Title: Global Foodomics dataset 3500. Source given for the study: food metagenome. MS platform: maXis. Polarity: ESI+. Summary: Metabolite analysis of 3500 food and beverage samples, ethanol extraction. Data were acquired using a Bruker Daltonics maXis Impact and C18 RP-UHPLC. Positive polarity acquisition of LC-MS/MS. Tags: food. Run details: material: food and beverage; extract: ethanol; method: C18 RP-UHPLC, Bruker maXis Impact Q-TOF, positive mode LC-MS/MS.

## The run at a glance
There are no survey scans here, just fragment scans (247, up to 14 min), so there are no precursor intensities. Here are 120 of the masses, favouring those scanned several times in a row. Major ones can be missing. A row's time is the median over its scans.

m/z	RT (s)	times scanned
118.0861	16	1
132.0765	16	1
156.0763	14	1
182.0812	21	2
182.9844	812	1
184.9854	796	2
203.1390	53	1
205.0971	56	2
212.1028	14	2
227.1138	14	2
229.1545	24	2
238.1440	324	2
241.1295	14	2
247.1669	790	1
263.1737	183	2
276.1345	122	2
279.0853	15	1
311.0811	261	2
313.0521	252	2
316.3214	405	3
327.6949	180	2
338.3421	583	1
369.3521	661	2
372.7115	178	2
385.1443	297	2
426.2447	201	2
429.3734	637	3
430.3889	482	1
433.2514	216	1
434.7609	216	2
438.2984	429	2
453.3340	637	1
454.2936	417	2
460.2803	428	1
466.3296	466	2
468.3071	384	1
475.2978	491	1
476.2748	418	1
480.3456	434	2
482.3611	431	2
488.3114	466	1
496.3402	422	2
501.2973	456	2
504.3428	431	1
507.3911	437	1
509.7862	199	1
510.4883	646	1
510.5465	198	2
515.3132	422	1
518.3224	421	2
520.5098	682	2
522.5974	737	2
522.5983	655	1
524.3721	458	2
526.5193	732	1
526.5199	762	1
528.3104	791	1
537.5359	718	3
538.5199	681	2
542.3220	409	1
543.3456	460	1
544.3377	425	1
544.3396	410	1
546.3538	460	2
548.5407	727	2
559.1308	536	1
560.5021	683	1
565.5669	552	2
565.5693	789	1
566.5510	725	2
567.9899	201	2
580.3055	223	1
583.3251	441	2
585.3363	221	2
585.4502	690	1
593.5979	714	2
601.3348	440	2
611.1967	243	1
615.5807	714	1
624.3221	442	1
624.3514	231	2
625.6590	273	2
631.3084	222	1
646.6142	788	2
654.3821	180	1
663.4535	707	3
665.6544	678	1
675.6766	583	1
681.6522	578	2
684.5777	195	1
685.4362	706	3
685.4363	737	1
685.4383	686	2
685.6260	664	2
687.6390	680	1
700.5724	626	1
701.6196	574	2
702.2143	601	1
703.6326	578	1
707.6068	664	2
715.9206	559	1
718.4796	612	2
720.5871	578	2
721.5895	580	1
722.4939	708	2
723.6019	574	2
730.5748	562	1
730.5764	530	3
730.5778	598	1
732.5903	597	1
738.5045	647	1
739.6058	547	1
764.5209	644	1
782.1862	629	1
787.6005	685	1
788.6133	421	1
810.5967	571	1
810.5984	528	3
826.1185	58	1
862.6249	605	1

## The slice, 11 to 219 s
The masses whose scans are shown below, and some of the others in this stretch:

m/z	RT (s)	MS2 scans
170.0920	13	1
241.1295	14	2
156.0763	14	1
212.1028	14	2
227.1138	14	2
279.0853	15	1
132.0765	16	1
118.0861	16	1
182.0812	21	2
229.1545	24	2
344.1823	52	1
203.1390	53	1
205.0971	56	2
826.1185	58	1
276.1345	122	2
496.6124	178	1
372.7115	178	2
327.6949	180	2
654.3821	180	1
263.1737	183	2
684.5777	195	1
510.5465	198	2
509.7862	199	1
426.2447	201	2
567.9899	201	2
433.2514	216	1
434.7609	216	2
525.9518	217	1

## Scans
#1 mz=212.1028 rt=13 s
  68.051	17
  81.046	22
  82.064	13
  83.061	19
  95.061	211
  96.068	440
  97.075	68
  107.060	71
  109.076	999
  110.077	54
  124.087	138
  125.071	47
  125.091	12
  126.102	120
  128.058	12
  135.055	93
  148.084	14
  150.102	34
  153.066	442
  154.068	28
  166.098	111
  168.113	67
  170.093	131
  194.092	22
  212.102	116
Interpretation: [M+H]+ of C9H13N3O3, probably N-Acetyl-3-methylhistidine, CC(=O)NC(Cc1cncn1C)C(=O)O. Estimated probability 0.78. Class: Carboxylic acids and derivatives.
Possible structures for C9H13N3O3 [M+H]+ (probability):
78% N-Acetyl-3-methylhistidine, CC(=O)NC(Cc1cncn1C)C(=O)O
3% N-Acetyl-1-methyl-histidine, CC(=O)NC(Cc1cn(C)cn1)C(=O)O
19% other
Fragment ions:
212.102: C9H14N3O3+ precursor
170.093: C7H12N3O2+
168.113: C8H14N3O+
166.098: C8H12N3O+
153.066: C7H9N2O2+ from *C(Cc1cncn1C)C(=O)O
135.055: C7H7N2O+
126.102: C6H12N3+
125.071: C6H9N2O+
124.087: C6H10N3+
109.076: C6H9N2+
107.060: C6H7N2+
97.075: C5H9N2+ from *Cc1cncn1C
95.061: C5H7N2+ from *Cc1cncn1C

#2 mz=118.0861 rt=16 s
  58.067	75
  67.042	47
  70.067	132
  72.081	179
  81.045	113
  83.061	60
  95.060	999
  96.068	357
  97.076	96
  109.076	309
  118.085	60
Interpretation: Best ion formula, uncertain: C5H12NO2+. This scan alone may not settle the call. Much of the strong signal is not assigned to this ion.

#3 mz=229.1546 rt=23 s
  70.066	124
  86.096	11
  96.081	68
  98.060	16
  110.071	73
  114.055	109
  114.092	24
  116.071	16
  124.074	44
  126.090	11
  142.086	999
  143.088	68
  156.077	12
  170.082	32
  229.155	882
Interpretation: [M]+ of C11H21N2O3; best candidate, uncertain: Tmap, CC(C(=O)N1CCCC1C(=O)[O-])[N+](C)(C)C. Estimated probability 0.68.
Possible structures (probability):
68% Tmap, CC(C(=O)N1CCCC1C(=O)[O-])[N+](C)(C)C as [M]+
3% C[N+](C)(C)CCC(=O)N1CCCC1C(=O)O as [M]+ (in silico)
29% other
Fragment ions:
229.155: C11H21N2O3+ precursor
142.086: C7H12NO2+
114.055: C5H8NO2+
96.081: C6H10N+

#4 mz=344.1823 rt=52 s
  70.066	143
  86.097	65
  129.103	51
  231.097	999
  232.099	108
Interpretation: Ion C15H26N3O6+, likely [M+H]+ of C15H25N3O6; structure open. Estimated probability 0.72.
Fragment ions:
231.097: C9H15N2O5+
129.103: C6H13N2O+
86.097: C5H12N+

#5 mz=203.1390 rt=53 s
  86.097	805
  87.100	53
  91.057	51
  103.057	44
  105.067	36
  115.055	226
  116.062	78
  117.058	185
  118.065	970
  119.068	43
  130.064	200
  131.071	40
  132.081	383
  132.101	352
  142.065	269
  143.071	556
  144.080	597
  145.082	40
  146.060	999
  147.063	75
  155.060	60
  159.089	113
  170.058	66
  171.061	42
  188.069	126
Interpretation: Ion formula C9H19N2O3+; adduct and structure open. Estimated probability 0.98. Class: Carboxylic acids and derivatives.
Fragment ions:
143.071: C7H11O3+
132.101: C6H14NO2+
132.081: C9H10N+
118.065: C8H8N+
117.058: C8H7N+•
86.097: C5H12N+

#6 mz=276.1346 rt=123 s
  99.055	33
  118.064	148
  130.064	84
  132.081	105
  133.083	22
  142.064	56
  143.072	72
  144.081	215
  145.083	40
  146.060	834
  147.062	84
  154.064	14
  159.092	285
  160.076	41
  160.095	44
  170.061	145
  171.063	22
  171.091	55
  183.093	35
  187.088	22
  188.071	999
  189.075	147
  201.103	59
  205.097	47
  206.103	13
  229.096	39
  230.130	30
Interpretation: [M+H]+ of C14H17N3O3; probably Alanyl-tryptophan, CC(N)C(=O)NC(Cc1c[nH]c2ccccc12)C(=O)O or a near isomer. Estimated probability 0.71. Class: Carboxylic acids and derivatives.
Fragment ions:
205.097: C11H13N2O2+
201.103: C12H13N2O+
188.071: C11H10NO2+
171.091: C11H11N2+
170.061: C11H8NO+
160.076: C10H10NO+
159.092: C10H11N2+
146.060: C9H8NO+
144.081: C10H10N+
142.064: C10H8N+
132.081: C9H10N+
130.064: C9H8N+
118.064: C8H8N+

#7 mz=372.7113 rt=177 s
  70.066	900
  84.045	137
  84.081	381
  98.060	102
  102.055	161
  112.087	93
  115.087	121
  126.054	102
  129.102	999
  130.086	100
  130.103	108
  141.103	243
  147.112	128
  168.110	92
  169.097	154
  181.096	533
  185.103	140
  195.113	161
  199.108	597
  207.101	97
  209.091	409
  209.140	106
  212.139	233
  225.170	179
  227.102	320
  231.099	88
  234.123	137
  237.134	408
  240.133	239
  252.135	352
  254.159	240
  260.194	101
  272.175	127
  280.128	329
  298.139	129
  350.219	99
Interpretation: Low-mass fragments fit 169.097 C8H13N2O2+, 147.112 C6H15N2O2+, 141.103 C7H13N2O+, 115.087 C5H11N2O+, 112.087 C5H10N3+, 102.055 C4H8NO2+, 98.060 C5H8NO+, 84.081 C5H10N+. Often a marker: 84.081 (lysine or pipecolate immonium); isomers are possible.

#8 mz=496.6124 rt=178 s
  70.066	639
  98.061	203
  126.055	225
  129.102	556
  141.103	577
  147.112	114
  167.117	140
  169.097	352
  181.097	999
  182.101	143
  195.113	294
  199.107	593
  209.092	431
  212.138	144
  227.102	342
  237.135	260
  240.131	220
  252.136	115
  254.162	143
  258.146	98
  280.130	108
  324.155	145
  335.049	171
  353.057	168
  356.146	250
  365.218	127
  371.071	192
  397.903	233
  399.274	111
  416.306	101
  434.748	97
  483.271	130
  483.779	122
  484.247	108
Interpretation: Low-mass fragments fit 141.103 C7H13N2O+, 129.102 C6H13N2O+, 126.055 C6H8NO2+, 70.066 C4H8N+. Often a marker: 70.066 (proline immonium); isomers are possible.

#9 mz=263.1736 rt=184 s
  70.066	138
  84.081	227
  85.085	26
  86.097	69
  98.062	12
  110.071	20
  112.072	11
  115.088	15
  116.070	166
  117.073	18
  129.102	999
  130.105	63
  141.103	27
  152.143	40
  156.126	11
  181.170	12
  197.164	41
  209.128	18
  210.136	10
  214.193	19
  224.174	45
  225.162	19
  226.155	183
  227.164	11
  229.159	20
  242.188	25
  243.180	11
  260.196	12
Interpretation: Low-mass fragments fit 129.102 C6H13N2O+, 116.070 C5H10NO2+, 86.097 C5H12N+, 84.081 C5H10N+. Often a marker: 84.081 (lysine or pipecolate immonium); isomers are possible.

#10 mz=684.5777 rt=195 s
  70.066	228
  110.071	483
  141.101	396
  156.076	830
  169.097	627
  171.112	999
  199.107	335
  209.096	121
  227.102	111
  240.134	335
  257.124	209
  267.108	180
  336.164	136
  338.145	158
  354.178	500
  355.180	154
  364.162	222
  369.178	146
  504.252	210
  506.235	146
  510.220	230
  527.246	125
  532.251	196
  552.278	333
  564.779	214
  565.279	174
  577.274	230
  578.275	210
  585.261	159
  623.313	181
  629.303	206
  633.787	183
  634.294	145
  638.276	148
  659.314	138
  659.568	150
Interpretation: Low-mass fragments fit 156.076 C6H10N3O2+, 110.071 C5H8N3+. Often a marker: 110.071 (histidine immonium); isomers are possible.

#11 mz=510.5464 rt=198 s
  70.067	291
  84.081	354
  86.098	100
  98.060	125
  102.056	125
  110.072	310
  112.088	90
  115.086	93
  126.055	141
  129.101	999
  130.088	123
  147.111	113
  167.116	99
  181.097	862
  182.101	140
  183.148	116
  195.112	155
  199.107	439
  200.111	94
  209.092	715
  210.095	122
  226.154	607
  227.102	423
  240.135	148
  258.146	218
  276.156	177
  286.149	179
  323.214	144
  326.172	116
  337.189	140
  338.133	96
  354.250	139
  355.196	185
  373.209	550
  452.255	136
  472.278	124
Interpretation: Low-mass fragments fit 126.055 C6H8NO2+, 98.060 C5H8NO+, 84.081 C5H10N+. Often a marker: 84.081 (lysine or pipecolate immonium); isomers are possible.

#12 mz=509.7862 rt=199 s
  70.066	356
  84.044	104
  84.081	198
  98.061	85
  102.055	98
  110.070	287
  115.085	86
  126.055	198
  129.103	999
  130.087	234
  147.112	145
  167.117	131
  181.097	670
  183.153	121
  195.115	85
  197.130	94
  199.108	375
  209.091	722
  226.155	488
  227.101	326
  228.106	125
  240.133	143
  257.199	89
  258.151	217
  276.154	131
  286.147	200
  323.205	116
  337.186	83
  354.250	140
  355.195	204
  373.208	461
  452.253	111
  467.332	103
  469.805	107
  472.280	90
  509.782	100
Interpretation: Low-mass fragments fit 129.103 C6H13N2O+, 126.055 C6H8NO2+, 102.055 C4H8NO2+, 84.081 C5H10N+, 84.044 C4H6NO+, 70.066 C4H8N+. Often a marker: 84.081 (lysine or pipecolate immonium), 70.066 (proline immonium); isomers are possible.

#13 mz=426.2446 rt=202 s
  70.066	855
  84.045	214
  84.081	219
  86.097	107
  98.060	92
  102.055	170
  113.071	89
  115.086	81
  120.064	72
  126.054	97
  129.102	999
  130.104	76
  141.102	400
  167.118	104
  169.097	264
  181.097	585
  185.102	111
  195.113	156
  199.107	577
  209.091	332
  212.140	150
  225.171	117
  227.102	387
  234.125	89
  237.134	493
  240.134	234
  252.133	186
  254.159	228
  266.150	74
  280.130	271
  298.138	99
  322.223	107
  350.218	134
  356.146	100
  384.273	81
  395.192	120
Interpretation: Low-mass fragments fit 167.118 C9H15N2O+, 129.102 C6H13N2O+, 115.086 C5H11N2O+, 113.071 C5H9N2O+, 102.055 C4H8NO2+, 98.060 C5H8NO+, 86.097 C5H12N+, 84.081 C5H10N+, 84.045 C4H6NO+. Often a marker: 84.081 (lysine or pipecolate immonium), 84.045 (glutamate or glutamine fragment); isomers are possible.

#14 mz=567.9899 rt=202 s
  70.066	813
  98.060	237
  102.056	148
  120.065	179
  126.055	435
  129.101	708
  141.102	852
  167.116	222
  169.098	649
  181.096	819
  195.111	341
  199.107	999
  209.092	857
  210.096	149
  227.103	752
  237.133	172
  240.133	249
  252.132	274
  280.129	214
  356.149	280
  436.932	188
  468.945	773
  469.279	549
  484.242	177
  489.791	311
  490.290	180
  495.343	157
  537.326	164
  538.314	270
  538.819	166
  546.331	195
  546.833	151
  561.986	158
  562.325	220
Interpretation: Low-mass fragments fit 126.055 C6H8NO2+, 120.065 C4H10NO3+.

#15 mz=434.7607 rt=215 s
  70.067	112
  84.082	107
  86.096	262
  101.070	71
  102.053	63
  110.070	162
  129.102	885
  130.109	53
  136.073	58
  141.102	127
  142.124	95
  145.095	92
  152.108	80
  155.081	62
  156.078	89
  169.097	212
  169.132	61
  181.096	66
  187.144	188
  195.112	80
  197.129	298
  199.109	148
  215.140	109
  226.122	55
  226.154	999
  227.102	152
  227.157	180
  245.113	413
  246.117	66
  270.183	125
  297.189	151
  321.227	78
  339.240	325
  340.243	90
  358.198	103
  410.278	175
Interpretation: Low-mass fragments fit 169.097 C8H13N2O2+, 141.102 C7H13N2O+, 101.070 C4H9N2O+, 86.096 C5H12N+. Often a marker: 86.096 (leucine or isoleucine immonium); isomers are possible.

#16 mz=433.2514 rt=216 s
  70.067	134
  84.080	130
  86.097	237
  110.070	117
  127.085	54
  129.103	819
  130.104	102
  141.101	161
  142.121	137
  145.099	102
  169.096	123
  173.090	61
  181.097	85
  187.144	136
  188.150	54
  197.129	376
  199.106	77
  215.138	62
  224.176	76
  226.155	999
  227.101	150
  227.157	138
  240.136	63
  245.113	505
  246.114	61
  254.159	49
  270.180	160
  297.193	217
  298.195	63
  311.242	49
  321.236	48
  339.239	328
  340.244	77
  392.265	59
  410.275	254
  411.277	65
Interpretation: Low-mass fragments fit 129.103 C6H13N2O+, 86.097 C5H12N+, 84.080 C5H10N+. Often a marker: 86.097 (leucine or isoleucine immonium); isomers are possible.

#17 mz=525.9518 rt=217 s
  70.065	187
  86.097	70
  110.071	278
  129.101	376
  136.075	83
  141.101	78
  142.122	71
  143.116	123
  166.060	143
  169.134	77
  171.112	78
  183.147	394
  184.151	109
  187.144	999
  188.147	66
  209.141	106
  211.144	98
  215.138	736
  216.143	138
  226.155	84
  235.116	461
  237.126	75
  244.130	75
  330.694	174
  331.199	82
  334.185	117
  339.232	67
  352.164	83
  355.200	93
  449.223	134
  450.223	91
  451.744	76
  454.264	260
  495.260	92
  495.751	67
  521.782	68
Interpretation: Low-mass fragments fit 169.134 C9H17N2O+, 110.071 C5H8N3+, 86.097 C5H12N+, 70.065 C4H8N+. Often a marker: 110.071 (histidine immonium), 70.065 (proline immonium); isomers are possible.

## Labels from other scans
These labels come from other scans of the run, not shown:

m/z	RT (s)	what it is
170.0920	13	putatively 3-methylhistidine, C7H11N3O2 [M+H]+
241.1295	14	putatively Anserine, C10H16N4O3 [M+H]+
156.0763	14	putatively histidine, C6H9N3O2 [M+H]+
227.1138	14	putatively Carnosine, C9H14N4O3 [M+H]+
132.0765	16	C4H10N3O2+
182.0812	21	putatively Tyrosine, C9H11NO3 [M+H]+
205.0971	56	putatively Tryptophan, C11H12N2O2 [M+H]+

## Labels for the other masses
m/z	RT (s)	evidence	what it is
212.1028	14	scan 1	likely N-Acetyl-3-methylhistidine, C9H13N3O3 [M+H]+
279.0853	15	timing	probably [M+K]+ of the molecule that gives 241.1295 (putatively Anserine)
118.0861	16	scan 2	tentatively C5H12NO2+ (the spectrum may be mixed)
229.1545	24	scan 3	tentatively Tmap, C11H21N2O3 [M]+
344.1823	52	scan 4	probably C15H25N3O6 [M+H]+
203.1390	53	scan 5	C9H19N2O3+
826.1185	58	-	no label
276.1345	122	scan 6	likely Alanyl-tryptophan or an isomer, C14H17N3O3 [M+H]+
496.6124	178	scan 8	no label
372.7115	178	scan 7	no label
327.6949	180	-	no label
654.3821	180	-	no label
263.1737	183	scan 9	no label
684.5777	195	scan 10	no label
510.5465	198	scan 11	no label
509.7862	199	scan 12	no label
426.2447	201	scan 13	no label
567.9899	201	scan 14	no label
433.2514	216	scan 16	no label
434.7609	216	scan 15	no label
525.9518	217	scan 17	no label

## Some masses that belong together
- At 14 s, 2 masses probably come from one molecule, putatively Anserine (C10H16N4O3): 241.1295 [M+H]+ and 279.0853 [M+K]+.